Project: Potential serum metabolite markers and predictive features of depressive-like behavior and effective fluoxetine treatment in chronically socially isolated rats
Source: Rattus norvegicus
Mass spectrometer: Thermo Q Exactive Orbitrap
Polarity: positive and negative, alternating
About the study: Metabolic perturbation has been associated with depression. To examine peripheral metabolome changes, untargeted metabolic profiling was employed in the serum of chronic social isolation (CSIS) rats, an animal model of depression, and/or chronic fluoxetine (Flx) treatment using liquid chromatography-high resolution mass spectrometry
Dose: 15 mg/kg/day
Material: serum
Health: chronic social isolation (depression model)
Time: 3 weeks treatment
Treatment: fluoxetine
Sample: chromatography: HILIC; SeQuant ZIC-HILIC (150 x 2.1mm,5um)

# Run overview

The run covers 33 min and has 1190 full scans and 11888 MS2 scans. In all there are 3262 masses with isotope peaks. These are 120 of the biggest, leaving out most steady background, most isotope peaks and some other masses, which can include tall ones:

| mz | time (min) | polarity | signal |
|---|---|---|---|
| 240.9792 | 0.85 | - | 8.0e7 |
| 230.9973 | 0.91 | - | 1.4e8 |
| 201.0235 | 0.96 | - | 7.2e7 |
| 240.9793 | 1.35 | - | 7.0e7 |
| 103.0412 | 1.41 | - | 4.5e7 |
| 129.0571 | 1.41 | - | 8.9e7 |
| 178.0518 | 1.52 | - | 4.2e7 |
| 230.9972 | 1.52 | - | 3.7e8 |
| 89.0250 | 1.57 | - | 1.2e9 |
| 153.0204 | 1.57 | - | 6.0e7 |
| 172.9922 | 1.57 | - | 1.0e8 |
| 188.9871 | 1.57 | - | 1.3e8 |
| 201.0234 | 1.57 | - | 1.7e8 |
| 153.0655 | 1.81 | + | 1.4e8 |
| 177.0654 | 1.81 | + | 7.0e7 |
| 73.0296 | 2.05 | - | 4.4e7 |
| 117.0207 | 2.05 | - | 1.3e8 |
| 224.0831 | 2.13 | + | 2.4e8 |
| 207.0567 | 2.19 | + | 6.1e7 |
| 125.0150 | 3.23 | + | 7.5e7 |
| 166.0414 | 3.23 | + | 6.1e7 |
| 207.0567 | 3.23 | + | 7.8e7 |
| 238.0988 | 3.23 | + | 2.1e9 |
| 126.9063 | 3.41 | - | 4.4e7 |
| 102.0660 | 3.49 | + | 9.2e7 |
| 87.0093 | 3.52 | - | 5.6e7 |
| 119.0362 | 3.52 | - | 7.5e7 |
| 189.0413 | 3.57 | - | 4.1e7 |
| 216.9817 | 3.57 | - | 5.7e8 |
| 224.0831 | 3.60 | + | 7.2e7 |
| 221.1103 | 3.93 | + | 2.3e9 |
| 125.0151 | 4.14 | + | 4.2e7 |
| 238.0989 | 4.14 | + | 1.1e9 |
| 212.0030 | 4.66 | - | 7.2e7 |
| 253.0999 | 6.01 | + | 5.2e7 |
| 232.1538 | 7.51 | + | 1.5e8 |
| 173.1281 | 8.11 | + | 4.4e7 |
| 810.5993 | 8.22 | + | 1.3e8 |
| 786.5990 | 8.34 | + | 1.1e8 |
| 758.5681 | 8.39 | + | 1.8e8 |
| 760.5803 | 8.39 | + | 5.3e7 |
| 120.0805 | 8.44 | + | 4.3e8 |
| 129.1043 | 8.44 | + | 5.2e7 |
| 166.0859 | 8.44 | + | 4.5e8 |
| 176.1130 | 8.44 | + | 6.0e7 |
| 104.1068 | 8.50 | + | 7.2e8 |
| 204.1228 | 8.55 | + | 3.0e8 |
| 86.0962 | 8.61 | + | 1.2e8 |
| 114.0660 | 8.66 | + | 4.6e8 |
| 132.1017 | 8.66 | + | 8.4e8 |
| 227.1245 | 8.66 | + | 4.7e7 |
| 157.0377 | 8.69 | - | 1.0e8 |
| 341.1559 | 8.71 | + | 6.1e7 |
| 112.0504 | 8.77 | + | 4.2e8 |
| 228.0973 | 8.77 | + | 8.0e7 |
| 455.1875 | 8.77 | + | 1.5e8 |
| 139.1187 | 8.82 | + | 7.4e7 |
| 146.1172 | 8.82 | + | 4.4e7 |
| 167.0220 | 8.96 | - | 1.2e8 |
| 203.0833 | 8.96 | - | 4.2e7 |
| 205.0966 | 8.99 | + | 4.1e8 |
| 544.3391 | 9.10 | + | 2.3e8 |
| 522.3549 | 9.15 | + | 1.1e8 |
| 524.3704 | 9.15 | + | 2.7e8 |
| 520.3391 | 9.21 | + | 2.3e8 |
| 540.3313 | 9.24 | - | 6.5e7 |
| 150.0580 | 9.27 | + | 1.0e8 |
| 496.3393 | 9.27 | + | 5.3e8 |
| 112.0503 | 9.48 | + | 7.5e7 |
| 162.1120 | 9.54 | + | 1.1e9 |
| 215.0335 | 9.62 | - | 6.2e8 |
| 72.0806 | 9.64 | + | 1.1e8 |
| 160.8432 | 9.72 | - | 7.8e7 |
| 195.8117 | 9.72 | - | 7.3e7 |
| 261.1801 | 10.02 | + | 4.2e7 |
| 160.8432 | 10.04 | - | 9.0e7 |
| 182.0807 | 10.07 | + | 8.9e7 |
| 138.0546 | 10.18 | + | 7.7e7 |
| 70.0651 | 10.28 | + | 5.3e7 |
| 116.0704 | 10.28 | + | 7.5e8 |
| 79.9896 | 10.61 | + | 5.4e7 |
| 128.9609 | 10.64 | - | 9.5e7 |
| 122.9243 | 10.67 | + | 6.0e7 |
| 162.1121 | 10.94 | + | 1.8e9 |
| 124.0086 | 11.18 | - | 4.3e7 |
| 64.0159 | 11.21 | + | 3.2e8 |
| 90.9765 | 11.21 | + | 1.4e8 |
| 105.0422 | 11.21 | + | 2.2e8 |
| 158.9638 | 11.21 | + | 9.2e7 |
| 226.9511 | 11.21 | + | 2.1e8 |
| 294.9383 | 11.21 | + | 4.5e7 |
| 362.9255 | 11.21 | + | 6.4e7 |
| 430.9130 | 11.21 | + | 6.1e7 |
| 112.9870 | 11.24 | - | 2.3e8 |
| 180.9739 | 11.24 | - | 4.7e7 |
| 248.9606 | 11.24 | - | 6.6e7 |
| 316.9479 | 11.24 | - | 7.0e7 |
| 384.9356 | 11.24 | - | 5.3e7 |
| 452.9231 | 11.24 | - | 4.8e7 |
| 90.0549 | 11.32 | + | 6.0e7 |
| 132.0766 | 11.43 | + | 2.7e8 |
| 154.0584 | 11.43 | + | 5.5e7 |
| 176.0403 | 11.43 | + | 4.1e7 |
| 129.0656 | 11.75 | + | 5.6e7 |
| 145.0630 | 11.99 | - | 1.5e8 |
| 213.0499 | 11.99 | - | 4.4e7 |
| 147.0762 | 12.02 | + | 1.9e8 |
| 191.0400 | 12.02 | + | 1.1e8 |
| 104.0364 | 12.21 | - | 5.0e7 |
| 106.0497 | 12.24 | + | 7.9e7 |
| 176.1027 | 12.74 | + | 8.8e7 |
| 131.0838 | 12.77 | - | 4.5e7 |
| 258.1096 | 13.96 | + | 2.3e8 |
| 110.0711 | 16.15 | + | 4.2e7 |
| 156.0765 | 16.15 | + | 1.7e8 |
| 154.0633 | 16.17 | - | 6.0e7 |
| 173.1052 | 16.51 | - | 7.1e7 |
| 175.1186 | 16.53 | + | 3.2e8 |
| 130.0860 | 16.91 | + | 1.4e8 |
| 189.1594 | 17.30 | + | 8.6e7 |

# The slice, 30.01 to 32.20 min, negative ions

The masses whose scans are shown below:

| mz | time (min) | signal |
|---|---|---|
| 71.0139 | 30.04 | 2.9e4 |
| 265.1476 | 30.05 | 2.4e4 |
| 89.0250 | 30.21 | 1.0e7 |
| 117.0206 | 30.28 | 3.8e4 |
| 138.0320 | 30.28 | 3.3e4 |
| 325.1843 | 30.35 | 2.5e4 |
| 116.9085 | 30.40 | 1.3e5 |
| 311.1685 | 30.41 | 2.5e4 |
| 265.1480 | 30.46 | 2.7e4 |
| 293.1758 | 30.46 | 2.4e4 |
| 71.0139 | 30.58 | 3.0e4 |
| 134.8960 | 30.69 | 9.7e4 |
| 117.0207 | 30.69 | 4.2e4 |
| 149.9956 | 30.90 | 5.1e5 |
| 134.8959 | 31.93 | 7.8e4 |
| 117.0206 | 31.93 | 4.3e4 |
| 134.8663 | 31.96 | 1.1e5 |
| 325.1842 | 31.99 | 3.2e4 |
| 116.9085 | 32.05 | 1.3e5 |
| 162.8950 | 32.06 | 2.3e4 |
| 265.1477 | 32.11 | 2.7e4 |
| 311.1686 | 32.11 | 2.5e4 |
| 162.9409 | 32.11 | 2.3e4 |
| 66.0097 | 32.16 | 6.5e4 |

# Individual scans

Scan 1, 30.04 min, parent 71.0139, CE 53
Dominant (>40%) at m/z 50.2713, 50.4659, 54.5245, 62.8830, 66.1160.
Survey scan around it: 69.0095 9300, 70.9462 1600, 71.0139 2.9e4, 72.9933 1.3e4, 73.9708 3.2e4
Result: Best ion formula, uncertain: C3H3O2-. This ion alone may not settle the call. Much of the strong signal is not assigned to this ion.

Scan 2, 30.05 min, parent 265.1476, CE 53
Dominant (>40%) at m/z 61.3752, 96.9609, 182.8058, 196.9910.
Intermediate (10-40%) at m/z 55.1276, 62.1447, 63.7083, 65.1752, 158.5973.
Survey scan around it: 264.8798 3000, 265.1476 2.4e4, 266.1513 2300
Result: Best ion formula, uncertain: C12H25O4S-. Much of the strong signal is not assigned to this ion.

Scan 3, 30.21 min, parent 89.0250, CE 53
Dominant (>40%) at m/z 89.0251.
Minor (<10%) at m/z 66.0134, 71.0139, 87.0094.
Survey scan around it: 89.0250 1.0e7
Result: Best ion formula, uncertain: C3H5O3-. (p = 0.72).
Possible structures for C3H6O3 [M-H]- (probability): Lactic acid, CC(O)C(=O)O (4%) | Dihydroxyacetone, O=C(CO)CO (4%) | 1,1-dihydroxypropan-2-one, CC(=O)C(O)O (4%) | prop-2-ene-1,1,2-triol, C=C(O)C(O)O (4%) | 3,3-dihydroxypropanal, O=CCC(O)O (4%) | other (80%)
Fragment ions: 89.0251 = C3H5O3- precursor | 71.0139 = C3H3O2- (H2O lost)

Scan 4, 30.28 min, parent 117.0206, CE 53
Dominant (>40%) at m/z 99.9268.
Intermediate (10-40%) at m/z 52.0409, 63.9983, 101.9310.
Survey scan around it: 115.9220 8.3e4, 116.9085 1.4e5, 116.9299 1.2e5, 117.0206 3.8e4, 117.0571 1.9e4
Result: Reads as inorganic or metal-containing ion. (p = 0.65) The spectrum may be mixed.

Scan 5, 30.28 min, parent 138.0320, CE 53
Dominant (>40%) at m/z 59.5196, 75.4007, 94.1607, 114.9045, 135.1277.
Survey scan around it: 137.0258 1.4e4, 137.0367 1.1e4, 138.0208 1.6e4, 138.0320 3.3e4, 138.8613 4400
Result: Best ion formula, uncertain: C3H9NO3P-. A better scan would help confirm this. Much of the strong signal is not assigned to this ion.

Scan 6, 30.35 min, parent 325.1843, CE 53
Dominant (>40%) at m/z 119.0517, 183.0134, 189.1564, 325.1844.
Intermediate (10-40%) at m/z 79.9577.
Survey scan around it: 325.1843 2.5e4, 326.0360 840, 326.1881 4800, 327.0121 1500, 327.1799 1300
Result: Best ion formula, uncertain: C18H29O3S-. A better scan would help confirm this. (p = 0.70).
Possible structures for C18H30O3S [M-H]- (probability): 4-dodecan-3-ylbenzenesulfonic acid, CCCCCCCCCC(CC)c1ccc(S(=O)(=O)O)cc1 (24%) | 4-dodecan-5-ylbenzenesulfonic acid, CCCCCCCC(CCCC)c1ccc(S(=O)(=O)O)cc1 (4%) | other (72%)
Fragment ions: 325.1844 = C18H29O3S- precursor | 183.0134 = C8H7O3S-

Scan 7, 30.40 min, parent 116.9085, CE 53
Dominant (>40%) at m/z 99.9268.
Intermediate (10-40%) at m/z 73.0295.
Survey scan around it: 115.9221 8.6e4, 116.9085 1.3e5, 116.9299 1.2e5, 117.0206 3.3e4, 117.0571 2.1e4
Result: Reads as inorganic or metal-containing ion. A better scan would help confirm this. (p = 0.78) The spectrum may be mixed.

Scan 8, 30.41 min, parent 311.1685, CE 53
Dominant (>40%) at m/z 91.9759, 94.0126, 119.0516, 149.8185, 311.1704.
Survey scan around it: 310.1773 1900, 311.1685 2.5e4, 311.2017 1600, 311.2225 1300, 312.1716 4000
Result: Ion formula C17H27O3S-; adduct and structure open. A better scan would help confirm this. Much of the strong signal is not assigned to this ion.

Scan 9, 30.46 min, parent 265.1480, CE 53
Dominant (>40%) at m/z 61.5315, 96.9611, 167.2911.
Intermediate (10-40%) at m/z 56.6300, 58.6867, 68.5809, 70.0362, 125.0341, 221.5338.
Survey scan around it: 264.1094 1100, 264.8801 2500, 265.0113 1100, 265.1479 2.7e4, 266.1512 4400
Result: Ion formula C12H25O4S-; adduct and structure open. A better scan would help confirm this. Much of the strong signal is not assigned to this ion.

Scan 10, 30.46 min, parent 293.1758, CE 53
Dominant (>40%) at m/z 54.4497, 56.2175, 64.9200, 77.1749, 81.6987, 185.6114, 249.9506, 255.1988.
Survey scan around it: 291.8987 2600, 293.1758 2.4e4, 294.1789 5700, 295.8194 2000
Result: Best ion formula, uncertain: C17H25O4-. A better scan would help confirm this. Much of the strong signal is not assigned to this ion.

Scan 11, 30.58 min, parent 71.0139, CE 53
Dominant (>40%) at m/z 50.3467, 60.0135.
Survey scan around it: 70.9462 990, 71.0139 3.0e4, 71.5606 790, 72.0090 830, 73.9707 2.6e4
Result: Best ion formula, uncertain: C3H3O2-. This ion alone may not settle the call. Much of the strong signal is not assigned to this ion.

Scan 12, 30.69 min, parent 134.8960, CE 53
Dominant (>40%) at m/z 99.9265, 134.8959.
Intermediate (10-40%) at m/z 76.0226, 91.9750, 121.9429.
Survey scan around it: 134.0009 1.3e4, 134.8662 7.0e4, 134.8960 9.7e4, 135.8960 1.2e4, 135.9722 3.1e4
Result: Reads as inorganic or metal-containing ion. (p = 0.65) The spectrum may be mixed.

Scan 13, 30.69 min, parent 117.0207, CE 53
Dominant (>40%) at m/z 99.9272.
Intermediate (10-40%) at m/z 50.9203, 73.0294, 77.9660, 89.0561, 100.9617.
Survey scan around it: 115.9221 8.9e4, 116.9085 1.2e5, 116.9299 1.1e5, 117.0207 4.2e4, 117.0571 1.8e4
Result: Reads as inorganic or metal-containing ion. (p = 0.65) The spectrum may be mixed.

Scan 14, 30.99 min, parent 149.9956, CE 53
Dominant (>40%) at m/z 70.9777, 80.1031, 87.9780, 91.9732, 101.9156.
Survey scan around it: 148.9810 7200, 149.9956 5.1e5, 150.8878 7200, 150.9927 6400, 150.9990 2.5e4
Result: Reads as inorganic or metal-containing ion. (p = 0.65)

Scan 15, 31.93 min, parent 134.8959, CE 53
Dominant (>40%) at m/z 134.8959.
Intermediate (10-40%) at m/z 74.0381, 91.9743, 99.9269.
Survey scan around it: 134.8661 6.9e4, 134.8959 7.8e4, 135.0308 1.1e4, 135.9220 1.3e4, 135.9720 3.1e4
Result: Reads as inorganic or metal-containing ion. A better scan would help confirm this. (p = 0.78) The spectrum may be mixed.

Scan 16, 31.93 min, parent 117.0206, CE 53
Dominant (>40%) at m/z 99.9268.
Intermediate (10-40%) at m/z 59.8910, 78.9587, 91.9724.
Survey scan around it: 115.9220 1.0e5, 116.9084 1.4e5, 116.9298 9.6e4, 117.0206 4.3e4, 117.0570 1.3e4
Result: Reads as inorganic or metal-containing ion. (p = 0.65) The spectrum may be mixed.

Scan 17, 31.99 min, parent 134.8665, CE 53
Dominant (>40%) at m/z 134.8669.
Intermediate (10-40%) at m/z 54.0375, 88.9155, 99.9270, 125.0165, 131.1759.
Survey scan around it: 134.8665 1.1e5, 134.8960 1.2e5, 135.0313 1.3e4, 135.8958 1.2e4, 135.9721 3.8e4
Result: Reads as inorganic or metal-containing ion. A better scan would help confirm this. (p = 0.63) The spectrum may be mixed.

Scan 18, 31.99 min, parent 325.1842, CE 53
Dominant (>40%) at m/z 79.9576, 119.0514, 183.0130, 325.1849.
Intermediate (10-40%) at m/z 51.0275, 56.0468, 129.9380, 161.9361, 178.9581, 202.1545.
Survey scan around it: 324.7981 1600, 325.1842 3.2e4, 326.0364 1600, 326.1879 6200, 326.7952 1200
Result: Likely formula C18H30O3S ([M-H]-, ion C18H29O3S-). (p = 0.72). Class: Benzene and substituted derivatives. A better scan would help confirm this.
Possible structures for C18H30O3S [M-H]- (probability): 2-dodecylbenzenesulfonic acid, CCCCCCCCCCCCc1ccccc1S(=O)(=O)O (29%) | 4-dodecan-3-ylbenzenesulfonic acid, CCCCCCCCCC(CC)c1ccc(S(=O)(=O)O)cc1 (4%) | Dodecylbenzenesulfonic acid, CCCCCCCCCCCCc1ccc(S(=O)(=O)O)cc1 (4%) | 2-(4,6,8-trimethylnonan-2-yl)benzenesulfonic acid, CC(C)CC(C)CC(C)CC(C)c1ccccc1S(=O)(=O)O (3%) | other (60%)
Fragment ions: 325.1849 = C18H29O3S- precursor | 183.0130 = C8H7O3S- | 119.0514 = C8H7O-

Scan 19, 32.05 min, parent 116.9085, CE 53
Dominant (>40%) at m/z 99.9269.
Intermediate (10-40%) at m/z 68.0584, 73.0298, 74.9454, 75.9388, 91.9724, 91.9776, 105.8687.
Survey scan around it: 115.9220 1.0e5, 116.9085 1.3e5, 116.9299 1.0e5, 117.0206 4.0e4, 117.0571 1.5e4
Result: Reads as inorganic or metal-containing ion. (p = 0.80) The spectrum may be mixed.

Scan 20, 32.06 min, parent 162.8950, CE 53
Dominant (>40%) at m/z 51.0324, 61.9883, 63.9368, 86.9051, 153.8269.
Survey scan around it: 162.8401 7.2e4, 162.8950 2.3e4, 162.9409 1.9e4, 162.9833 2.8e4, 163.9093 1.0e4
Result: Reads as inorganic or metal-containing ion. (p = 0.65) The spectrum may be mixed.

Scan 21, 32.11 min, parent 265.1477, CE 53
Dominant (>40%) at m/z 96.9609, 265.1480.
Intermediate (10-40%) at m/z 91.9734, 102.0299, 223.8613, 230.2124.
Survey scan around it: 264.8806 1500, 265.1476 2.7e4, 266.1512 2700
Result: Best ion formula, uncertain: C12H25O4S-.

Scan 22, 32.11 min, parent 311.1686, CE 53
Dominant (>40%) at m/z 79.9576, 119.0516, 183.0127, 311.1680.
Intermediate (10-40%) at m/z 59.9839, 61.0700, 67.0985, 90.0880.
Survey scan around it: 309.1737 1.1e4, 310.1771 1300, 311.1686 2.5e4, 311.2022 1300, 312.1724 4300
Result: Likely C11-LAS, CCCCCCC(CCCC)c1ccc(S(=O)(=O)O)cc1 or a close isomer (C17H28O3S, [M-H]-). A better scan would help confirm this. (p = 0.75).
Possible structures for C17H28O3S [M-H]- (probability): C11-LAS, CCCCCCC(CCCC)c1ccc(S(=O)(=O)O)cc1 (16%) | 4-undecan-3-ylbenzenesulfonic acid, CCCCCCCCC(CC)c1ccc(S(=O)(=O)O)cc1 (9%) | 4-undecan-6-ylbenzenesulfonic acid, CCCCCC(CCCCC)c1ccc(S(=O)(=O)O)cc1 (6%) | other (69%)
Fragment ions: 311.1680 = C17H27O3S- precursor | 183.0127 = C8H7O3S- | 119.0516 = C8H7O-

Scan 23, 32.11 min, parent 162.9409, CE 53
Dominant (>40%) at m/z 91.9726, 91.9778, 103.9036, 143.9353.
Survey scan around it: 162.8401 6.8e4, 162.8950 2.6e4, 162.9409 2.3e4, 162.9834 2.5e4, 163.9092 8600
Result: Reads as inorganic or metal-containing ion. (p = 0.65) The spectrum may be mixed.

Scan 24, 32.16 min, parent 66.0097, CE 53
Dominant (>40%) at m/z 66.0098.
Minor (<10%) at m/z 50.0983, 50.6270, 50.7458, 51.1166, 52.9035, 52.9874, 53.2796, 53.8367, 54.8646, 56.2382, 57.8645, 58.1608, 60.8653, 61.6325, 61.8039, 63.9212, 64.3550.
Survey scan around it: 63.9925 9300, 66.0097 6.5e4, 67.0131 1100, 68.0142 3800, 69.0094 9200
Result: Reads as inorganic or metal-containing ion. (p = 0.65)

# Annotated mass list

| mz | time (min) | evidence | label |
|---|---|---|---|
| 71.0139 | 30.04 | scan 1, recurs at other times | tentatively C3H3O2- (the spectrum may be mixed) (perhaps background, or a peak's tail) |
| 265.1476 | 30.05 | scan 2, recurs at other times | tentatively C12H25O4S- (the spectrum may be mixed) (perhaps background, or a peak's tail) |
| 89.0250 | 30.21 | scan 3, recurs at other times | tentatively C3H5O3- (perhaps background, or a peak's tail) |
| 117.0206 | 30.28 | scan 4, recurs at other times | probably an inorganic or metal-containing ion (perhaps background, or a peak's tail) |
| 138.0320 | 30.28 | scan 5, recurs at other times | tentatively C3H9NO3P- (the spectrum may be mixed) (perhaps background, or a peak's tail) |
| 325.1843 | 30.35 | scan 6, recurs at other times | tentatively C18H29O3S- (perhaps background, or a peak's tail) |
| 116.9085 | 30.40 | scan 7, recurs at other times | probably an inorganic or metal-containing ion (perhaps background, or a peak's tail) |
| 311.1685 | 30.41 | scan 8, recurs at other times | probably C17H27O3S- (the spectrum may be mixed) (perhaps background, or a peak's tail) |
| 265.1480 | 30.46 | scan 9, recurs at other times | probably C12H25O4S- (the spectrum may be mixed) (perhaps background, or a peak's tail) |
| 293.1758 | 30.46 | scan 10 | tentatively C17H25O4- (the spectrum may be mixed) |
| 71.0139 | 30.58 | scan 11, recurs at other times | tentatively C3H3O2- (the spectrum may be mixed) (perhaps background, or a peak's tail) |
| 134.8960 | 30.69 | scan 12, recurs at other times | probably an inorganic or metal-containing ion (perhaps background, or a peak's tail) |
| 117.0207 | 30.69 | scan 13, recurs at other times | probably an inorganic or metal-containing ion (perhaps background, or a peak's tail) |
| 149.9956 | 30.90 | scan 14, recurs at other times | probably an inorganic or metal-containing ion (perhaps background, or a peak's tail) |
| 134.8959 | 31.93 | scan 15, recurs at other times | probably an inorganic or metal-containing ion (perhaps background, or a peak's tail) |
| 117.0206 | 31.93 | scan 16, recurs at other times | probably an inorganic or metal-containing ion (perhaps background, or a peak's tail) |
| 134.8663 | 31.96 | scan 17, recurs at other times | probably an inorganic or metal-containing ion (perhaps background, or a peak's tail) |
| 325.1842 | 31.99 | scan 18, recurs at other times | probably C18H30O3S [M-H]- (perhaps background, or a peak's tail) |
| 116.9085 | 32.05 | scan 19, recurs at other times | probably an inorganic or metal-containing ion (perhaps background, or a peak's tail) |
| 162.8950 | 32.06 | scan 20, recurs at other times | probably an inorganic or metal-containing ion (perhaps background, or a peak's tail) |
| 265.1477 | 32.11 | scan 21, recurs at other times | tentatively C12H25O4S- (perhaps background, or a peak's tail) |
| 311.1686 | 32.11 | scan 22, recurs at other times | likely C11-LAS or an isomer, C17H28O3S [M-H]-, usually a lab contaminant (perhaps background, or a peak's tail) |
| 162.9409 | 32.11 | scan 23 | probably an inorganic or metal-containing ion |
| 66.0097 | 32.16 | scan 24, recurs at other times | probably an inorganic or metal-containing ion (perhaps background, or a peak's tail) |